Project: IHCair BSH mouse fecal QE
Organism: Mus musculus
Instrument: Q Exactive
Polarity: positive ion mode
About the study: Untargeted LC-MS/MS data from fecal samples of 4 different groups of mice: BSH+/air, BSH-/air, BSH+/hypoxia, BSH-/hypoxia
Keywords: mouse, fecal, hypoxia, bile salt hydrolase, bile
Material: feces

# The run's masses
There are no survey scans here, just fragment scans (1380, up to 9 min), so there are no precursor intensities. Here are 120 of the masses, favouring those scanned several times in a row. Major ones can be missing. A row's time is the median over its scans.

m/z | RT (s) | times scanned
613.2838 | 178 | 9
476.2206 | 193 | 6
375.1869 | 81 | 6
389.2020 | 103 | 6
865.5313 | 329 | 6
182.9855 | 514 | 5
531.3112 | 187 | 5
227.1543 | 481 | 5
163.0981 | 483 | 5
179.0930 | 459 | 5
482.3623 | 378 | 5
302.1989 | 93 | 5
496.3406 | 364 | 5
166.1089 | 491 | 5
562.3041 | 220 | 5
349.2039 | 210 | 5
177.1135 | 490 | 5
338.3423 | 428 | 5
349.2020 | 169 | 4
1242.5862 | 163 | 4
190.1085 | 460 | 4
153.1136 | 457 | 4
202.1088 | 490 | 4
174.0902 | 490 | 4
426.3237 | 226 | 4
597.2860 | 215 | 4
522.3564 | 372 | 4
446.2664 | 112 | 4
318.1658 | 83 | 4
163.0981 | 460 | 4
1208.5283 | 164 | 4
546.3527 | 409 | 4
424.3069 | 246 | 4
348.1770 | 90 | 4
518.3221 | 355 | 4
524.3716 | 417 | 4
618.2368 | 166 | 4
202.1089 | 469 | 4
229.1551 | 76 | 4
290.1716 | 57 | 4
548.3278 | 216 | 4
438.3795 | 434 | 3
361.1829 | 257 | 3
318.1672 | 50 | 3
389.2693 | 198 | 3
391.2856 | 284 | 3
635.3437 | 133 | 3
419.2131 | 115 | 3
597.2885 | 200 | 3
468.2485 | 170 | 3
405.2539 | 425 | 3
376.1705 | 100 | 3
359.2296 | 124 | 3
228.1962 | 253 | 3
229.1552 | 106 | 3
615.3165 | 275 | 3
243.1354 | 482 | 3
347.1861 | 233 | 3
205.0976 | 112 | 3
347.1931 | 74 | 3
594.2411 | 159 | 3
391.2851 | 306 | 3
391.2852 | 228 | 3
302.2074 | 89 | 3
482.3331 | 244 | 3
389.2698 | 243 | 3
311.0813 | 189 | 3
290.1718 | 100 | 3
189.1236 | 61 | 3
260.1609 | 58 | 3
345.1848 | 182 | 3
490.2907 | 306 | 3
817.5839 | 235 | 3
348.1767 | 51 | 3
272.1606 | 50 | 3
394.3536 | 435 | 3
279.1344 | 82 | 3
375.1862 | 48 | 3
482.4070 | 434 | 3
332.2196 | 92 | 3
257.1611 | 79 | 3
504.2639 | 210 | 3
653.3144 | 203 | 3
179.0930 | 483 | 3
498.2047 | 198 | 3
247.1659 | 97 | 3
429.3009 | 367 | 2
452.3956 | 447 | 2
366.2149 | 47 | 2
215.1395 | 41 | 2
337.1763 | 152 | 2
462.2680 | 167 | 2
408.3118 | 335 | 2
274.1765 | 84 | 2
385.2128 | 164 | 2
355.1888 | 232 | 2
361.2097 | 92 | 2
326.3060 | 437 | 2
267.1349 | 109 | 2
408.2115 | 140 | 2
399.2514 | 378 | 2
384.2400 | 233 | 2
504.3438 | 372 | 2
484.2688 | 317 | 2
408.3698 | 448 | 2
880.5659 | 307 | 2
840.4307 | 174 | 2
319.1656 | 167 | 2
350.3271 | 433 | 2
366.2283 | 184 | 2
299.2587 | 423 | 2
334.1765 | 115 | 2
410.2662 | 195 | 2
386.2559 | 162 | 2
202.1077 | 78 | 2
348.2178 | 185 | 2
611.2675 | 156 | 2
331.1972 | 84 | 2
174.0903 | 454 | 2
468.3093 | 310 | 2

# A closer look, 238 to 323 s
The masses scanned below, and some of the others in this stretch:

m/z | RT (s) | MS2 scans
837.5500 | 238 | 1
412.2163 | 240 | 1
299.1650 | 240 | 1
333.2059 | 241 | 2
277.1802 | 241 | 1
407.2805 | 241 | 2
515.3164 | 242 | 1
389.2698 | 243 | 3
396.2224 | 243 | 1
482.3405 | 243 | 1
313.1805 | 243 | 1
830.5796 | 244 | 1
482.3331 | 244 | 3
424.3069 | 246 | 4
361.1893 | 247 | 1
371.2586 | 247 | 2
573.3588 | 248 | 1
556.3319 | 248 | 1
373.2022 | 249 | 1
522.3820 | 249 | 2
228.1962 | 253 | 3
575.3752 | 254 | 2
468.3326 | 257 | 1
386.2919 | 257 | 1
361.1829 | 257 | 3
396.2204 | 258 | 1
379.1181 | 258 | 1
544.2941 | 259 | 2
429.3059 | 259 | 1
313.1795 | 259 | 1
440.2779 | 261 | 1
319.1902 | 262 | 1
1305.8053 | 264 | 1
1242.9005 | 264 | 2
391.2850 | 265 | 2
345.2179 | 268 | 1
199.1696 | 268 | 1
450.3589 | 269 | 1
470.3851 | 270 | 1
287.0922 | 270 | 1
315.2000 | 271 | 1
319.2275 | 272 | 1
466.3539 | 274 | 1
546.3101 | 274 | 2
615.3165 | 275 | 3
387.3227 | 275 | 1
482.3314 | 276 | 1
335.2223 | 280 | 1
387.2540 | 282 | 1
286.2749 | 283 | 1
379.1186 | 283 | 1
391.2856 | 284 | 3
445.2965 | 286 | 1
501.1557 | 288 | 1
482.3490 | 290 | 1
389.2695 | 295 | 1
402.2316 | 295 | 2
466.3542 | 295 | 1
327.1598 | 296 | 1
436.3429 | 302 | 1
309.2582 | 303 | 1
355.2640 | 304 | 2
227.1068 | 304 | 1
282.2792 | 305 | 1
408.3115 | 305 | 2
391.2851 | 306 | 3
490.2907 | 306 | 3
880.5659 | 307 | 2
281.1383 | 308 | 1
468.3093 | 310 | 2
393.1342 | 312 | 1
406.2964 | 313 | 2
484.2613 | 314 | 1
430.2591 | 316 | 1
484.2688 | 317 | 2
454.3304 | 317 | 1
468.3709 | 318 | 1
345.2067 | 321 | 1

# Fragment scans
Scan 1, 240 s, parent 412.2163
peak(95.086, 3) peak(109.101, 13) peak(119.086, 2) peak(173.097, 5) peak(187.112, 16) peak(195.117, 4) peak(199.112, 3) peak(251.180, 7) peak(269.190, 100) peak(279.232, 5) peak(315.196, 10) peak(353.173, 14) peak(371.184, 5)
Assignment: Ion formula probably C21H34NO5S+. (p = 0.55).
Annotated peaks:
- 315.196: C20H27O3+
- 279.232: C18H31O2+
- 269.190: C19H25O+
- 251.180: C19H23+
- 187.112: C13H15O+
- 173.097: C12H13O+
- 109.101: C8H13+

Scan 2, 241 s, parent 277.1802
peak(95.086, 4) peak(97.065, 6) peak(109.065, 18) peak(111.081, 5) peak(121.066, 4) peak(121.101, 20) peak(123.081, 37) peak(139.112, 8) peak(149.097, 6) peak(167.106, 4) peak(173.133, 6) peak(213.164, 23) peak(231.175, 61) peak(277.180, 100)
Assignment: Tentatively 13-Keto-8(14)-Podocarpen-18-oic acid, CC1(C(=O)O)CCCC2(C)C3CCC(=O)C=C3CCC12 (C17H24O3, [M+H]+). (p = 0.61).
Ranked candidates for C17H24O3 [M+H]+:
- 13-Keto-8(14)-Podocarpen-18-oic acid, CC1(C(=O)O)CCCC2(C)C3CCC(=O)C=C3CCC12 0.61
- CC1(C(=O)O)CCC2C(CCC3=CC(=O)CCC32C)C1 0.04
- CC(C)=C1CC(C)(C(=O)O)C23CCCC12CC(=O)CC3 0.03
- something else 0.32
Annotated peaks:
- 277.180: C17H25O3+ precursor
- 231.175: C16H23O+ (CH2O2 lost)
- 213.164: C16H21+ (CH2O2 + H2O lost)
- 173.133: C13H17+
- 167.106: C10H15O2+
- 149.097: C10H13O+
- 139.112: C9H15O+
- 123.081: C8H11O+
- 121.101: C9H13+
- 121.066: C8H9O+
- 111.081: C7H11O+
- 109.065: C7H9O+
- 97.065: C6H9O+
- 95.086: C7H11+

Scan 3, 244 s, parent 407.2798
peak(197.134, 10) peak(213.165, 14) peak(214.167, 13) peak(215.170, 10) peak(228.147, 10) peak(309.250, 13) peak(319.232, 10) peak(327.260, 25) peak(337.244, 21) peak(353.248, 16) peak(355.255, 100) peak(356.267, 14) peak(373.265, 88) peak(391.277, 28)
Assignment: Ion C24H39O5+, likely [M+H]+ of C24H38O5; structure open. Some main peaks are unassigned, so the spectrum may be mixed.

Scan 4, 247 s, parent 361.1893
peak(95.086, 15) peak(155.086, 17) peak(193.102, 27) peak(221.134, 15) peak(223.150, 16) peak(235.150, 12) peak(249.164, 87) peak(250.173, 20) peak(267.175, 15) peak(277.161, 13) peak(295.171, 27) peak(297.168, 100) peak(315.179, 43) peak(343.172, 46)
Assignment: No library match. No confident formula. Low-mass fragments fit 155.086 C12H11+, 95.086 C7H11+.

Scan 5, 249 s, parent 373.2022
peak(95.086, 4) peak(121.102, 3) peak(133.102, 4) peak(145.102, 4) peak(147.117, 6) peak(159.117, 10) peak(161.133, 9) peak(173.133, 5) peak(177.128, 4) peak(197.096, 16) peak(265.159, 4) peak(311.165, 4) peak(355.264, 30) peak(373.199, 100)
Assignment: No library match. No confident formula. Low-mass fragments fit 173.133 C13H17+, 161.133 C12H17+, 159.117 C12H15+, 147.117 C11H15+, 145.102 C11H13+, 133.102 C10H13+, 121.102 C9H13+, 95.086 C7H11+.

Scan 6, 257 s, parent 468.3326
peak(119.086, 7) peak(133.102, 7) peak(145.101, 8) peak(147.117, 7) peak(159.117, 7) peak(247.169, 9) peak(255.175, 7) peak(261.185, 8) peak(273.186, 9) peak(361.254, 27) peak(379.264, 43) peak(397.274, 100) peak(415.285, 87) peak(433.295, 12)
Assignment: Composition C26H46NO6+; not identified further. (p = 0.95). Class: Steroids and steroid derivatives.
Annotated peaks:
- 433.295: C26H41O5+ (H2O + NH3 lost)
- 415.285: C26H39O4+ (2 H2O + NH3 lost)
- 397.274: C26H37O3+
- 379.264: C26H35O2+
- 261.185: C17H25O2+
- 255.175: C18H23O+
- 247.169: C16H23O2+
- 159.117: C12H15+
- 147.117: C11H15+
- 145.101: C11H13+
- 133.102: C10H13+
- 119.086: C9H11+

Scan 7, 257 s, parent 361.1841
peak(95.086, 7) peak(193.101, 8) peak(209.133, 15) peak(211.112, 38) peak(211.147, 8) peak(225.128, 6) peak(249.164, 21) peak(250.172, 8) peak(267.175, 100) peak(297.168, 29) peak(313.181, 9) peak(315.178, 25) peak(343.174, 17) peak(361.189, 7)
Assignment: Formula only (level 4): ion C21H29O3S+; adduct uncertain.
Annotated peaks:
- 343.174: C21H27O2S+ (H2O lost)
- 315.178: C20H27OS+ (CH2O2 lost)
- 313.181: C20H25O3+ (CH4S lost)
- 297.168: C20H25S+ (CH2O2 + H2O lost)
- 267.175: C19H23O+ (C2H6O2S lost)
- 249.164: C19H21+
- 225.128: C16H17O+
- 211.112: C15H15O+
- 209.133: C16H17+
- 193.101: C15H13+
- 95.086: C7H11+

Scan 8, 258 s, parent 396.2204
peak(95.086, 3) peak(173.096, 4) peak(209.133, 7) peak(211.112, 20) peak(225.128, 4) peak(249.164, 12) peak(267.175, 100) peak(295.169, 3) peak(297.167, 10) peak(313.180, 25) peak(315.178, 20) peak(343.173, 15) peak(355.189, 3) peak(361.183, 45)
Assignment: Ion C21H34NO4S+, likely [M+NH4]+ of C21H30O4S; structure open. (p = 0.87).
Annotated peaks:
- 361.183: C21H29O3S+ (H2O + NH3 lost)
- 343.173: C21H27O2S+ (2 H2O + NH3 lost)
- 315.178: C20H27OS+
- 313.180: C20H25O3+
- 297.167: C20H25S+
- 267.175: C19H23O+
- 249.164: C19H21+
- 211.112: C15H15O+
- 209.133: C16H17+

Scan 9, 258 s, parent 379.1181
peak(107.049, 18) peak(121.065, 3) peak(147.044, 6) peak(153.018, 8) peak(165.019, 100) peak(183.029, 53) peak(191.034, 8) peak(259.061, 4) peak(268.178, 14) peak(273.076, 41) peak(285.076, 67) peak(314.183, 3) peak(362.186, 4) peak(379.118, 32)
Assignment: Ion C22H19O6+, likely [M+H]+ of C22H18O6; structure open. (p = 0.99). Class: Diarylheptanoids.
Ranked candidates for C22H18O6 [M+H]+:
- Phelligrin A, O=C1CC(c2ccc(O)cc2)Oc2cc(O)c(Cc3ccccc3O)c(O)c21 0.13
- O=C1CC(c2ccc(O)cc2)Oc2c(Cc3ccccc3O)c(O)cc(O)c21 (in silico) 0.04
- something else 0.83
Annotated peaks:
- 379.118: C22H19O6+ precursor
- 285.076: C16H13O5+ (C6H6O lost)
- 273.076: C15H13O5+
- 259.061: C14H11O5+
- 191.034: C10H7O4+
- 183.029: C8H7O5+
- 165.019: C8H5O4+
- 153.018: C7H5O4+
- 147.044: C9H7O2+
- 107.049: C7H7O+

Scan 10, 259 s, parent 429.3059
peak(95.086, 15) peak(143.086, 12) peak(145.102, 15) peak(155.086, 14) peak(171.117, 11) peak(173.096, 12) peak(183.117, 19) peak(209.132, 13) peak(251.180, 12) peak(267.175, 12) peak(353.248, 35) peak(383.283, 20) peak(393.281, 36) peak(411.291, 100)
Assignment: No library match. No confident formula. Low-mass fragments fit 171.117 C13H15+, 155.086 C12H11+, 145.102 C11H13+, 143.086 C11H11+, 95.086 C7H11+.

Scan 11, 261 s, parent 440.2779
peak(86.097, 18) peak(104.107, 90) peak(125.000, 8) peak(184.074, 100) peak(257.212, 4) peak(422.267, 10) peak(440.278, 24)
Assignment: [M+H]+ of LPC 12:0, C20H42NO7P (rule-based lipid annotation). Branching and the place of the chain on the backbone are not determined.
Annotated peaks:
- 440.278: C20H43NO7P+ precursor
- 422.267: C20H41NO6P+ (H2O lost)
- 257.212: C15H29O3+
- 184.074: C5H15NO4P+
- 125.000: C2H6O4P+
- 104.107: C5H14NO+
- 86.097: C5H12N+

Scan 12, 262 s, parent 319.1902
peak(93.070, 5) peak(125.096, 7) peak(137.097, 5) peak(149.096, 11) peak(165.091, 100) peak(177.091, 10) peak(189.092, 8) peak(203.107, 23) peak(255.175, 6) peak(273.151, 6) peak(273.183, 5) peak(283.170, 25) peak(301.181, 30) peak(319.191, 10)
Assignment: Composition C19H27O4+; not identified further. (p = 1.00).
Annotated peaks:
- 319.191: C19H27O4+ precursor
- 301.181: C19H25O3+ (H2O lost)
- 283.170: C19H23O2+ (2 H2O lost)
- 255.175: C18H23O+ (CH2O2 + H2O lost)
- 203.107: C13H15O2+
- 189.092: C12H13O2+
- 177.091: C11H13O2+
- 165.091: C10H13O2+
- 149.096: C10H13O+
- 137.097: C9H13O+
- 125.096: C8H13O+
- 93.070: C7H9+

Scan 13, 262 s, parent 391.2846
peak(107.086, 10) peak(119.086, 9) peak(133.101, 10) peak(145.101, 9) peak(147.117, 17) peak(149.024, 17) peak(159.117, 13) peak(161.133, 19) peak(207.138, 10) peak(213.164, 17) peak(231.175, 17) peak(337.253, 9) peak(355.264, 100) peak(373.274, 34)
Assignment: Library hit: cholic acid; C24H40O5; [M+H-H2O]+; CC(CCC(=O)O)C1CCC2C3C(O)CC4CC(O)CCC4(C)C3CC(O)C12C.
Annotated peaks:
- 373.274: C24H37O3+ (H2O lost)
- 355.264: C24H35O2+ (2 H2O lost)
- 337.253: C24H33O+ (3 H2O lost)
- 213.164: C16H21+
- 207.138: C13H19O2+
- 161.133: C12H17+
- 159.117: C12H15+
- 149.024: C8H5O3+
- 147.117: C11H15+
- 145.101: C11H13+
- 133.101: C10H13+
- 119.086: C9H11+
- 107.086: C8H11+

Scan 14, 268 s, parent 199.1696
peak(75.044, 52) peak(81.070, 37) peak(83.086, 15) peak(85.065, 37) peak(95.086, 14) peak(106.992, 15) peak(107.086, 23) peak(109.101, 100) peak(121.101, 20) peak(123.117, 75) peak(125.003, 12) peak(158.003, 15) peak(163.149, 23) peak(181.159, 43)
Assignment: Ion C12H23O2+, likely [M+H]+ of C12H22O2; structure open. (p = 0.97).
Annotated peaks:
- 181.159: C12H21O+ (H2O lost)
- 163.149: C12H19+ (2 H2O lost)
- 123.117: C9H15+ (C3H8O2 lost)
- 121.101: C9H13+
- 109.101: C8H13+ (C4H10O2 lost)
- 107.086: C8H11+
- 95.086: C7H11+
- 85.065: C5H9O+
- 83.086: C6H11+
- 81.070: C6H9+
- 75.044: C3H7O2+

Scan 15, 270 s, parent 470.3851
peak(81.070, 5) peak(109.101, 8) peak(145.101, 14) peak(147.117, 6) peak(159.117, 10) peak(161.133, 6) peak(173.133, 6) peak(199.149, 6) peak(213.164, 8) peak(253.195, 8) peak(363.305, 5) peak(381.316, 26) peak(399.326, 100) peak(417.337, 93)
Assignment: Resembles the [M+NH4]+ spectrum of trihydroxycholestanoic acid (CC(CCCC(C)C1CCC2C3C(O)CC4CC(O)CCC4(C)C3CC(O)C12C)C(=O)O, m/z 468.3684); the precursor differs by +H2. Likely C27H48O5, observed as [M+NH4]+. Probably two more hydrogens (a reduced form); the site is not known. The link is tentative.
Annotated peaks:
- 417.337: C27H45O3+ (2 H2O + NH3 lost)
- 399.326: C27H43O2+
- 381.316: C27H41O+
- 253.195: C19H25+
- 213.164: C16H21+
- 199.149: C15H19+
- 173.133: C13H17+
- 161.133: C12H17+
- 159.117: C12H15+
- 147.117: C11H15+
- 145.101: C11H13+
- 109.101: C8H13+
- 81.070: C6H9+

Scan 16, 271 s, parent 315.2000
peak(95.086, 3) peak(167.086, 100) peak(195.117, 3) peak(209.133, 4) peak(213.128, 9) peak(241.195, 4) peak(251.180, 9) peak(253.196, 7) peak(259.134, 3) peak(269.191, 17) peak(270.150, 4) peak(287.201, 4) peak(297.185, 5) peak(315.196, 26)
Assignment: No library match. Tentative formulas, best first: C17H31O3S+ 0.11.

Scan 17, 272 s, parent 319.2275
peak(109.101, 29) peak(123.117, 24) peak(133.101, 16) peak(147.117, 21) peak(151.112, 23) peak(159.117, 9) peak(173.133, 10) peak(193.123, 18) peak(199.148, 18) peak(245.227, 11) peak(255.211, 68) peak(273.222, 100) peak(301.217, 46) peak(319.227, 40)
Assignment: Composition C20H31O3+; not identified further. (p = 1.00). Class: Prenol lipids.
Annotated peaks:
- 319.227: C20H31O3+ precursor
- 301.217: C20H29O2+ (H2O lost)
- 273.222: C19H29O+ (CH2O2 lost)
- 255.211: C19H27+ (CH2O2 + H2O lost)
- 245.227: C18H29+ (C2H2O3 lost)
- 199.148: C15H19+
- 193.123: C12H17O2+
- 173.133: C13H17+
- 159.117: C12H15+
- 151.112: C10H15O+
- 147.117: C11H15+
- 133.101: C10H13+
- 123.117: C9H15+
- 109.101: C8H13+

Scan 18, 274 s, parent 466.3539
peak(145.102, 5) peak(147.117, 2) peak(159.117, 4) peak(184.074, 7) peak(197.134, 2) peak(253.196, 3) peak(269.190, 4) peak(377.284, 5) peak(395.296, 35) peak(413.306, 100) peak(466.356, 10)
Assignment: Level 3: related to the [M+NH4]+ ion of trihydroxycholestanoic acid, CC(CCCC(C)C1CCC2C3C(O)CC4CC(O)CCC4(C)C3CC(O)C12C)C(=O)O, with -H2 (-2.0157 Da). Likely C27H44O5, observed as [M+NH4]+. The link is tentative.
Annotated peaks:
- 466.356: C27H48NO5+ precursor
- 413.306: C27H41O3+ (2 H2O + NH3 lost)
- 395.296: C27H39O2+
- 377.284: C27H37O+
- 253.196: C19H25+
- 159.117: C12H15+
- 147.117: C11H15+
- 145.102: C11H13+

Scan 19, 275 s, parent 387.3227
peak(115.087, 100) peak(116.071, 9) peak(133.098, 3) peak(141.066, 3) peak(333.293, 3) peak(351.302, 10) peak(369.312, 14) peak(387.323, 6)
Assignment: [M+H]+ of C21H42N2O4; a weak lead is 3-hydroxyhexadecanoyl ornithine, CCCCCCCCCCCCCC(O)CC(=O)NC(CCCN)C(=O)O or something close to it. (p = 0.62). Class: Carboxylic acids and derivatives.
Annotated peaks:
- 387.323: C21H43N2O4+ precursor
- 369.312: C21H41N2O3+ (H2O lost)
- 351.302: C21H39N2O2+ (2 H2O lost)
- 116.071: C5H10NO2+
- 115.087: C5H11N2O+

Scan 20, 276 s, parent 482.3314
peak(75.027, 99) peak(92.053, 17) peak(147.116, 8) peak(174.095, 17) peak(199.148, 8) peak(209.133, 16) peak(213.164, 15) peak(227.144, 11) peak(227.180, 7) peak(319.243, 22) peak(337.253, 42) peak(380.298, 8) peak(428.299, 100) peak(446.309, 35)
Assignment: Ion C27H48NO4S+, likely [M+H]+ of C27H47NO4S; structure open. (p = 0.97). Class: Steroids and steroid derivatives.
Ranked candidates for C27H47NO4S [M+H]+:
- CSCCNC(=O)CCC(C)C1CCC2C3C(O)CC4CC(O)CCC4(C)C3CC(O)C12C 0.45
- CSCCNC(=O)CCC(C)C1CCC2C3C(O)C(O)C4CC(O)CCC4(C)C3CCC12C 0.14
- CSCCNC(=O)CCC(C)C1C(O)CC2C3C(O)CC4CC(O)CCC4(C)C3CCC21C (in silico) 0.03
- something else 0.38
Annotated peaks:
- 446.309: C27H44NO2S+ (2 H2O lost)
- 428.299: C27H42NOS+ (3 H2O lost)
- 380.298: C23H42NOS+
- 337.253: C24H33O+
- 319.243: C24H31+
- 227.180: C17H23+
- 227.144: C16H19O+
- 213.164: C16H21+
- 209.133: C16H17+
- 199.148: C15H19+
- 174.095: C8H16NOS+
- 147.116: C11H15+
- 92.053: C3H10NS+
- 75.027: C3H7S+

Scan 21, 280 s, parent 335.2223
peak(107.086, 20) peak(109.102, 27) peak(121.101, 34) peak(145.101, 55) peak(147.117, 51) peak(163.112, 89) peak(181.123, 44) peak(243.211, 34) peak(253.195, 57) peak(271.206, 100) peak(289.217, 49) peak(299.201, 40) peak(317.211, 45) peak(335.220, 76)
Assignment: [M+H]+ of C20H30O4; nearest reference C=CC1(C)CC(O)C2(CCC3C(C)(C(=O)O)CCCC3(C)C2=O)C1, or a close isomer.
Annotated peaks:
- 335.220: C20H31O4+ precursor
- 317.211: C20H29O3+ (H2O lost)
- 299.201: C20H27O2+ (2 H2O lost)
- 289.217: C19H29O2+ (CH2O2 lost)
- 271.206: C19H27O+ (CH2O2 + H2O lost)
- 253.195: C19H25+
- 243.211: C18H27+ (C2H4O4 lost)
- 163.112: C11H15O+
- 147.117: C11H15+
- 145.101: C11H13+
- 121.101: C9H13+
- 109.102: C8H13+
- 107.086: C8H11+

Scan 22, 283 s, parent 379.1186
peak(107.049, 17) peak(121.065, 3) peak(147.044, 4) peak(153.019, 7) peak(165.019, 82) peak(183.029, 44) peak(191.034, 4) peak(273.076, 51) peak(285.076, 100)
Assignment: Ion C22H19O6+, likely [M+H]+ of C22H18O6; structure open. (p = 1.00). Class: Diarylheptanoids.
Ranked candidates for C22H18O6 [M+H]+:
- Phelligrin A, O=C1CC(c2ccc(O)cc2)Oc2cc(O)c(Cc3ccccc3O)c(O)c21 0.13
- O=C1CC(c2ccc(O)cc2)Oc2c(Cc3ccccc3O)c(O)cc(O)c21 (in silico) 0.04
- something else 0.83
Annotated peaks:
- 285.076: C16H13O5+ (C6H6O lost)
- 273.076: C15H13O5+
- 191.034: C10H7O4+
- 183.029: C8H7O5+
- 165.019: C8H5O4+
- 153.019: C7H5O4+
- 107.049: C7H7O+

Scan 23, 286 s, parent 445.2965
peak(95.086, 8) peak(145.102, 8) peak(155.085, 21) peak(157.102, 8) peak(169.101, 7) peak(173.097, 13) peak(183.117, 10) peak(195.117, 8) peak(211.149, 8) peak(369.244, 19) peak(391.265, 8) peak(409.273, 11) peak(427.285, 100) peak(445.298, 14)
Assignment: Composition C27H41O5+; not identified further. (p = 1.00).
Annotated peaks:
- 445.298: C27H41O5+ precursor
- 427.285: C27H39O4+ (H2O lost)
- 409.273: C27H37O3+ (2 H2O lost)
- 391.265: C27H35O2+ (3 H2O lost)
- 369.244: C24H33O3+ (C3H8O2 lost)
- 211.149: C16H19+
- 195.117: C15H15+
- 183.117: C14H15+
- 173.097: C12H13O+
- 169.101: C13H13+
- 157.102: C12H13+
- 155.085: C12H11+
- 145.102: C11H13+
- 95.086: C7H11+

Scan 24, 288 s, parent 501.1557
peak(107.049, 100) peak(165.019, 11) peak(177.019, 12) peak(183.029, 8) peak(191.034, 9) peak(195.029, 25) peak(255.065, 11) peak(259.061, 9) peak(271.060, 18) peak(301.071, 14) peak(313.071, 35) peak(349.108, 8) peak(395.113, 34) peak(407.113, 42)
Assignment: Ion C29H25O8+, likely [M+H]+ of C29H24O8; structure open. (p = 0.97).
Ranked candidates for C29H24O8 [M+H]+:
- gericudranin D, O=C1c2c(O)c(Cc3ccc(O)cc3)c(O)c(Cc3ccc(O)cc3)c2OC(c2ccc(O)cc2)C1O 0.14
- something else 0.86
Annotated peaks:
- 407.113: C23H19O7+ (C6H6O lost)
- 395.113: C22H19O7+
- 349.108: C21H17O5+
- 313.071: C17H13O6+
- 301.071: C16H13O6+
- 271.060: C15H11O5+
- 259.061: C14H11O5+
- 255.065: C15H11O4+
- 195.029: C9H7O5+
- 191.034: C10H7O4+
- 183.029: C8H7O5+
- 177.019: C9H5O4+
- 165.019: C8H5O4+
- 107.049: C7H7O+

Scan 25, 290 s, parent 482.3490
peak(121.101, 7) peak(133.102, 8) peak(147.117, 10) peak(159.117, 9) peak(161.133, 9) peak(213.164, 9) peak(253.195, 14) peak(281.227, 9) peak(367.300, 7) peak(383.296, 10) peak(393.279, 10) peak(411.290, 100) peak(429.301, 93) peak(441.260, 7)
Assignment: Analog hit: trihydroxycholestanoic acid | CC(CCCC(C)C1CCC2C3C(O)CC4CC(O)CCC4(C)C3CC(O)C12C)C(=O)O | [M+NH4]+ | delta +13.9793 | +O -H2. Ion C27H48NO6+, neutral C27H44O6. Most simply CH2 oxidized to a carbonyl, position undetermined. The formula is firmer than the structure.
Annotated peaks:
- 429.301: C27H41O4+ (2 H2O + NH3 lost)
- 411.290: C27H39O3+
- 393.279: C27H37O2+
- 253.195: C19H25+
- 213.164: C16H21+
- 161.133: C12H17+
- 159.117: C12H15+
- 147.117: C11H15+
- 133.102: C10H13+
- 121.101: C9H13+

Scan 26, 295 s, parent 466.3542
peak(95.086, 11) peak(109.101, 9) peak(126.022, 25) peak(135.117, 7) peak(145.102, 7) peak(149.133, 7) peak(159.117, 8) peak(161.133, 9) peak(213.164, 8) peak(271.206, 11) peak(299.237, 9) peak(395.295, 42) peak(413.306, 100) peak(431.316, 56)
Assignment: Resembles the [M+NH4]+ spectrum of trihydroxycholestanoic acid (CC(CCCC(C)C1CCC2C3C(O)CC4CC(O)CCC4(C)C3CC(O)C12C)C(=O)O, m/z 468.3684); the precursor differs by -H2. That gives C27H44O5 ([M+NH4]+). The scaffold is a hypothesis.
Annotated peaks:
- 431.316: C27H43O4+ (H2O + NH3 lost)
- 413.306: C27H41O3+ (2 H2O + NH3 lost)
- 395.295: C27H39O2+
- 213.164: C16H21+
- 161.133: C12H17+
- 159.117: C12H15+
- 145.102: C11H13+
- 135.117: C10H15+
- 109.101: C8H13+
- 95.086: C7H11+

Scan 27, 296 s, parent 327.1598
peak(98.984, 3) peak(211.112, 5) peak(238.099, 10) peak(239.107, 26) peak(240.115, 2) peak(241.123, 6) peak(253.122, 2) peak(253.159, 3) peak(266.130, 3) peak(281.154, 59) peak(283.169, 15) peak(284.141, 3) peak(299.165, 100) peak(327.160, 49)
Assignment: Composition C20H23O4+; not identified further. (p = 1.00).
Ranked candidates for C20H22O4 [M+H]+:
- triptonolide, CC(C)c1ccc2c(c1O)C(=O)CC1C3=C(CCC21C)C(=O)OC3 0.24
- CC(C)C1=CC2=CC3OC(=O)C4(C)CCC=C(C2=C(O)C1=O)C34C 0.11
- CC(C)c1cc2c(cc1O)C1(C)CCCC3(C)C(=O)OC(=C31)C2=O 0.09
- Triptoquinonide, CC(C)C1=CC(=O)C2=C(CCC3C4=C(CCC23C)C(=O)OC4)C1=O 0.05
- something else 0.51
Annotated peaks:
- 327.160: C20H23O4+ precursor
- 299.165: C19H23O3+ (CO lost)
- 283.169: C19H23O2+ (CO2 lost)
- 281.154: C19H21O2+ (CH2O2 lost)
- 241.123: C16H17O2+ (C4H6O2 lost)
- 239.107: C16H15O2+ (C4H8O2 lost)
- 238.099: C16H14O2+•
- 211.112: C15H15O+

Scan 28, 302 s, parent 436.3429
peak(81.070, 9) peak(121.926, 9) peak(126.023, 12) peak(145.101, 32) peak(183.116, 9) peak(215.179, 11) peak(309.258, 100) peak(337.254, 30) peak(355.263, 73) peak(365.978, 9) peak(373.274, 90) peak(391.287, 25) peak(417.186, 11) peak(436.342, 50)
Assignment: Ion C26H46NO4+, likely [M+NH4]+ of C26H42O4; structure open. (p = 0.87).
Ranked candidates for C26H42O4 [M+NH4]+:
- CCOC(=O)CCC(C)C1CCC2C3CCC4CC(O)CCC4(C)C3CC(=O)C12C (in silico) 0.13
- COC(=O)CCC(C)C1CCC2C3CCC4CC(OC)CCC4(C)C3CC(=O)C12C 0.06
- something else 0.81
Annotated peaks:
- 436.342: C26H46NO4+ precursor
- 391.287: C24H39O4+ (C2H7N lost)
- 373.274: C24H37O3+
- 355.263: C24H35O2+
- 337.254: C24H33O+
- 309.258: C23H33+
- 215.179: C16H23+
- 183.116: C14H15+
- 145.101: C11H13+
- 81.070: C6H9+

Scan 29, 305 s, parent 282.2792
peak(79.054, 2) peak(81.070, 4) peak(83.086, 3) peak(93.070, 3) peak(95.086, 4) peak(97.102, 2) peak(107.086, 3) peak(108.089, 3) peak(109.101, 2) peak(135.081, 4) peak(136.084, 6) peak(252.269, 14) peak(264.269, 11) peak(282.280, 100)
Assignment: Composition C18H36NO+; not identified further. (p = 1.00).
Annotated peaks:
- 282.280: C18H36NO+ precursor
- 264.269: C18H34N+ (H2O lost)
- 252.269: C17H34N+ (CH2O lost)
- 109.101: C8H13+
- 107.086: C8H11+
- 97.102: C7H13+
- 95.086: C7H11+
- 93.070: C7H9+
- 83.086: C6H11+
- 81.070: C6H9+
- 79.054: C6H7+

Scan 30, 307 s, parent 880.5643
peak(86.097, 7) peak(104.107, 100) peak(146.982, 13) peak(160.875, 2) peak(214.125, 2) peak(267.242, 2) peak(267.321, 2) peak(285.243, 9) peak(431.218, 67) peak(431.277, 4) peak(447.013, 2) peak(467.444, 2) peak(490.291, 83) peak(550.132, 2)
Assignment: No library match. No confident formula. Low-mass fragments fit 104.107 C5H14NO+, 86.097 C5H12N+. Possible markers: 104.107 (choline).

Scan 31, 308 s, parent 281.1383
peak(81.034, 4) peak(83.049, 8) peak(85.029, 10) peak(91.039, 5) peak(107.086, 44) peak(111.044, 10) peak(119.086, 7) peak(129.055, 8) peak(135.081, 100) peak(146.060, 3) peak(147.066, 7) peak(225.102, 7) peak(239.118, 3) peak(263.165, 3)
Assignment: Composition C15H21O5+; not identified further. (p = 0.99).
Ranked candidates for C15H22O6 [M+H-H2O]+:
- Cc1ccc(C2OC(CO)C(O)C(C(O)CO)O2)cc1C 0.09
- Cc1ccc(C2OCC(O)C(C(O)C(O)CO)O2)c(C)c1 0.05
- something else 0.86
Annotated peaks:
- 147.066: C6H11O4+
- 135.081: C9H11O+
- 129.055: C6H9O3+
- 119.086: C9H11+
- 111.044: C6H7O2+
- 107.086: C8H11+
- 91.039: C3H7O3+
- 85.029: C4H5O2+
- 83.049: C5H7O+
- 81.034: C5H5O+

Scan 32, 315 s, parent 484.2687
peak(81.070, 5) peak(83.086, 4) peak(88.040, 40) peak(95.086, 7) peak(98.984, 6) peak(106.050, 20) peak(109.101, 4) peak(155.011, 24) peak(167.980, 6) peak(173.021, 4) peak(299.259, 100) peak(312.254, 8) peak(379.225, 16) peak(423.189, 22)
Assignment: Tentatively the lipid LPS 15:0 (C21H42NO9P, [M+H]+). (p = 0.65).
Annotated peaks:
- 379.225: C18H36O6P+
- 312.254: C18H34NO3+
- 299.259: C18H35O3+
- 155.011: C3H8O5P+
- 106.050: C3H8NO3+
- 98.984: H4O4P+
- 95.086: C7H11+
- 88.040: C3H6NO2+
- 83.086: C6H11+
- 81.070: C6H9+

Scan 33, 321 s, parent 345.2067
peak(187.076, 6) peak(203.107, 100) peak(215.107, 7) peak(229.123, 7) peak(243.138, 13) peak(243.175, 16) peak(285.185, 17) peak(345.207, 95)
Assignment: Ion C21H29O4+, likely [M+H]+ of C21H28O4; structure open. (p = 0.99). Class: Prenol lipids.
Ranked candidates for C21H28O4 [M+H]+:
- COC(=O)C1(C)CCCC2(C)c3cc(O)c(C(C)C)cc3C(=O)CC12 0.13
- COC(=O)C1(C)CCCC2(C)c3cc(OC)c(C(C)=O)cc3CCC12 0.10
- COC(=O)C1(C)CCCC2(C)c3ccc(C(C)C)cc3OC(=O)CC12 0.05
- something else 0.72
Annotated peaks:
- 345.207: C21H29O4+ precursor
- 285.185: C19H25O2+ (C2H4O2 lost)
- 243.175: C17H23O+
- 243.138: C16H19O2+
- 229.123: C15H17O2+
- 215.107: C14H15O2+
- 203.107: C13H15O2+
- 187.076: C12H11O2+

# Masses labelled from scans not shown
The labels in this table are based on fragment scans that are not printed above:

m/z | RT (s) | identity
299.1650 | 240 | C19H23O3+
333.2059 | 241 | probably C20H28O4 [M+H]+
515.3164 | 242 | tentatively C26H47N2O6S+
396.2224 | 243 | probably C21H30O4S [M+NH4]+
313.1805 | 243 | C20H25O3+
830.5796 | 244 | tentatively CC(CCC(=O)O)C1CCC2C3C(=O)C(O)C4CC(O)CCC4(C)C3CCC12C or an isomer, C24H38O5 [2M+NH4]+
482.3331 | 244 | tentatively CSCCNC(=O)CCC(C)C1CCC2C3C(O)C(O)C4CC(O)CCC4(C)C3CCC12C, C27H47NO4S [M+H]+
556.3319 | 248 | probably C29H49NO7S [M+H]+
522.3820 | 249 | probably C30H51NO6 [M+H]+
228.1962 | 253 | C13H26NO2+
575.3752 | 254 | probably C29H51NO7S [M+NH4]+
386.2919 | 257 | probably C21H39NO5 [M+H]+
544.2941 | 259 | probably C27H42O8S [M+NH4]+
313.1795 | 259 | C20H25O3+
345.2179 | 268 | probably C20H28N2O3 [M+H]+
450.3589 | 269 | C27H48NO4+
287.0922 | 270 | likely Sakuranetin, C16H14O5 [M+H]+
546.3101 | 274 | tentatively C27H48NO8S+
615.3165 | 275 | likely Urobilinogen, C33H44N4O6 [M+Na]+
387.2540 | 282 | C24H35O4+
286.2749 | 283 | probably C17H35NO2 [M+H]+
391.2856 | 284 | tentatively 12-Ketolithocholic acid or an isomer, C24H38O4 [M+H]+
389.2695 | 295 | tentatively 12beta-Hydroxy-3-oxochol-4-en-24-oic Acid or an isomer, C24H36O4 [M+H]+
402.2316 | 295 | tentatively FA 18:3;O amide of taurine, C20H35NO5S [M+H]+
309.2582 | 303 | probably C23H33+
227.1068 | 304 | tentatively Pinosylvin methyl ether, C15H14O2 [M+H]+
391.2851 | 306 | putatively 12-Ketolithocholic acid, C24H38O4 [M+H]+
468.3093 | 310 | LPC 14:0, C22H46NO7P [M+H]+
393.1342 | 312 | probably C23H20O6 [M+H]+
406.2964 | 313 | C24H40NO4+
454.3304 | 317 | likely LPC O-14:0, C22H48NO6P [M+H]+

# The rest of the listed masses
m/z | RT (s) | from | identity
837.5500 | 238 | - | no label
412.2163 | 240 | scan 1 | tentatively C21H34NO5S+
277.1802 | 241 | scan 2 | tentatively 13-Keto-8(14)-Podocarpen-18-oic acid, C17H24O3 [M+H]+
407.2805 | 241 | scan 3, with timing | probably [M+H]+ of the molecule that gives 830.5796 (C24H38O5)
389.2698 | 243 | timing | probably [M+H-H2O]+ of the molecule that gives 830.5796 (C24H38O5)
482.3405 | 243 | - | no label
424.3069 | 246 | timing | probably [M+NH4]+ of the molecule that gives 830.5796 (C24H38O5)
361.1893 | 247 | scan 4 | no label
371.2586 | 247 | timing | probably [M+H-2H2O]+ of the molecule that gives 830.5796 (C24H38O5)
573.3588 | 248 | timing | probably [M+NH4]+ of the molecule that gives 556.3319 (C29H49NO7S)
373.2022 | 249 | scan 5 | no label
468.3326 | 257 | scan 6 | C26H46NO6+
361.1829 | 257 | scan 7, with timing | probably [M+H-H2O]+ of the molecule that gives 396.2204 (C21H30O4S)
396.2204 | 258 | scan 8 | probably C21H30O4S [M+NH4]+
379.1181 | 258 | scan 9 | probably C22H18O6 [M+H]+
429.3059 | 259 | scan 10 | no label
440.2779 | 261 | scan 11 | LPC 12:0, C20H42NO7P [M+H]+
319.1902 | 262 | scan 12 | C19H27O4+
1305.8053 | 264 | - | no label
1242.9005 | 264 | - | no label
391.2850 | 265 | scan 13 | putatively cholic acid, C24H40O5 [M+H-H2O]+
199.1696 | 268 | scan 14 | probably C12H22O2 [M+H]+
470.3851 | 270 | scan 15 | probably C27H48O5 [M+NH4]+
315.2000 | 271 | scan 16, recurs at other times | no label (perhaps background, or a peak's tail)
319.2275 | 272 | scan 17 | C20H31O3+
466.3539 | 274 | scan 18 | probably C27H44O5 [M+NH4]+
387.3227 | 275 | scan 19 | tentatively 3-hydroxyhexadecanoyl ornithine or an isomer, C21H42N2O4 [M+H]+
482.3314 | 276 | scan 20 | probably C27H47NO4S [M+H]+
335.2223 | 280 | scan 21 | tentatively C=CC1(C)CC(O)C2(CCC3C(C)(C(=O)O)CCCC3(C)C2=O)C1 or an isomer, C20H30O4 [M+H]+
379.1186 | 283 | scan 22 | probably C22H18O6 [M+H]+
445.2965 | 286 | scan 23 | C27H41O5+
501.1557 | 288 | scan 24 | probably C29H24O8 [M+H]+
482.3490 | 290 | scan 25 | probably C27H44O6 [M+NH4]+
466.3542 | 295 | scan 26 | probably C27H44O5 [M+NH4]+
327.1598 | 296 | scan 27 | C20H23O4+
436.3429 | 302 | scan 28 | probably C26H42O4 [M+NH4]+
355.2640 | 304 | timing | probably [M+H-2H2O]+ of the molecule that gives 391.2851 (putatively 12-Ketolithocholic acid)
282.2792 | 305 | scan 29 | C18H36NO+
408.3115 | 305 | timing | probably [M+NH4]+ of the molecule that gives 391.2851 (putatively 12-Ketolithocholic acid)
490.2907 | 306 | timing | probably [M+Na]+ of the molecule that gives 468.3093 (LPC 14:0)
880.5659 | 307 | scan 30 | no label
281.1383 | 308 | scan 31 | C15H21O5+
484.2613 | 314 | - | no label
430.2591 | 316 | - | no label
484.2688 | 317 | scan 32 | tentatively LPS 15:0, C21H42NO9P [M+H]+
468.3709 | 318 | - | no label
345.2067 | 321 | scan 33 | probably C21H28O4 [M+H]+

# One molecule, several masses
- At 244 s, 5 masses probably come from one molecule, tentatively CC(CCC(=O)O)C1CCC2C3C(=O)C(O)C4CC(O)CCC4(C)C3CCC12C or an isomer (C24H38O5): 830.5796 [2M+NH4]+, 407.2805 [M+H]+, 424.3069 [M+NH4]+, 389.2698 [M+H-H2O]+ and 371.2586 [M+H-2H2O]+.
- At 248 s, 2 masses probably come from one molecule, C29H49NO7S: 556.3319 [M+H]+ and 573.3588 [M+NH4]+.
- At 258 s, 2 masses probably come from one molecule, C21H30O4S: 396.2204 [M+NH4]+ and 361.1829 [M+H-H2O]+.
- At 306 s, 3 masses probably come from one molecule, putatively 12-Ketolithocholic acid (C24H38O4): 391.2851 [M+H]+, 408.3115 [M+NH4]+ and 355.2640 [M+H-2H2O]+.
- At 310 s, 2 masses probably come from one molecule, LPC 14:0 (C22H46NO7P): 468.3093 [M+H]+ and 490.2907 [M+Na]+.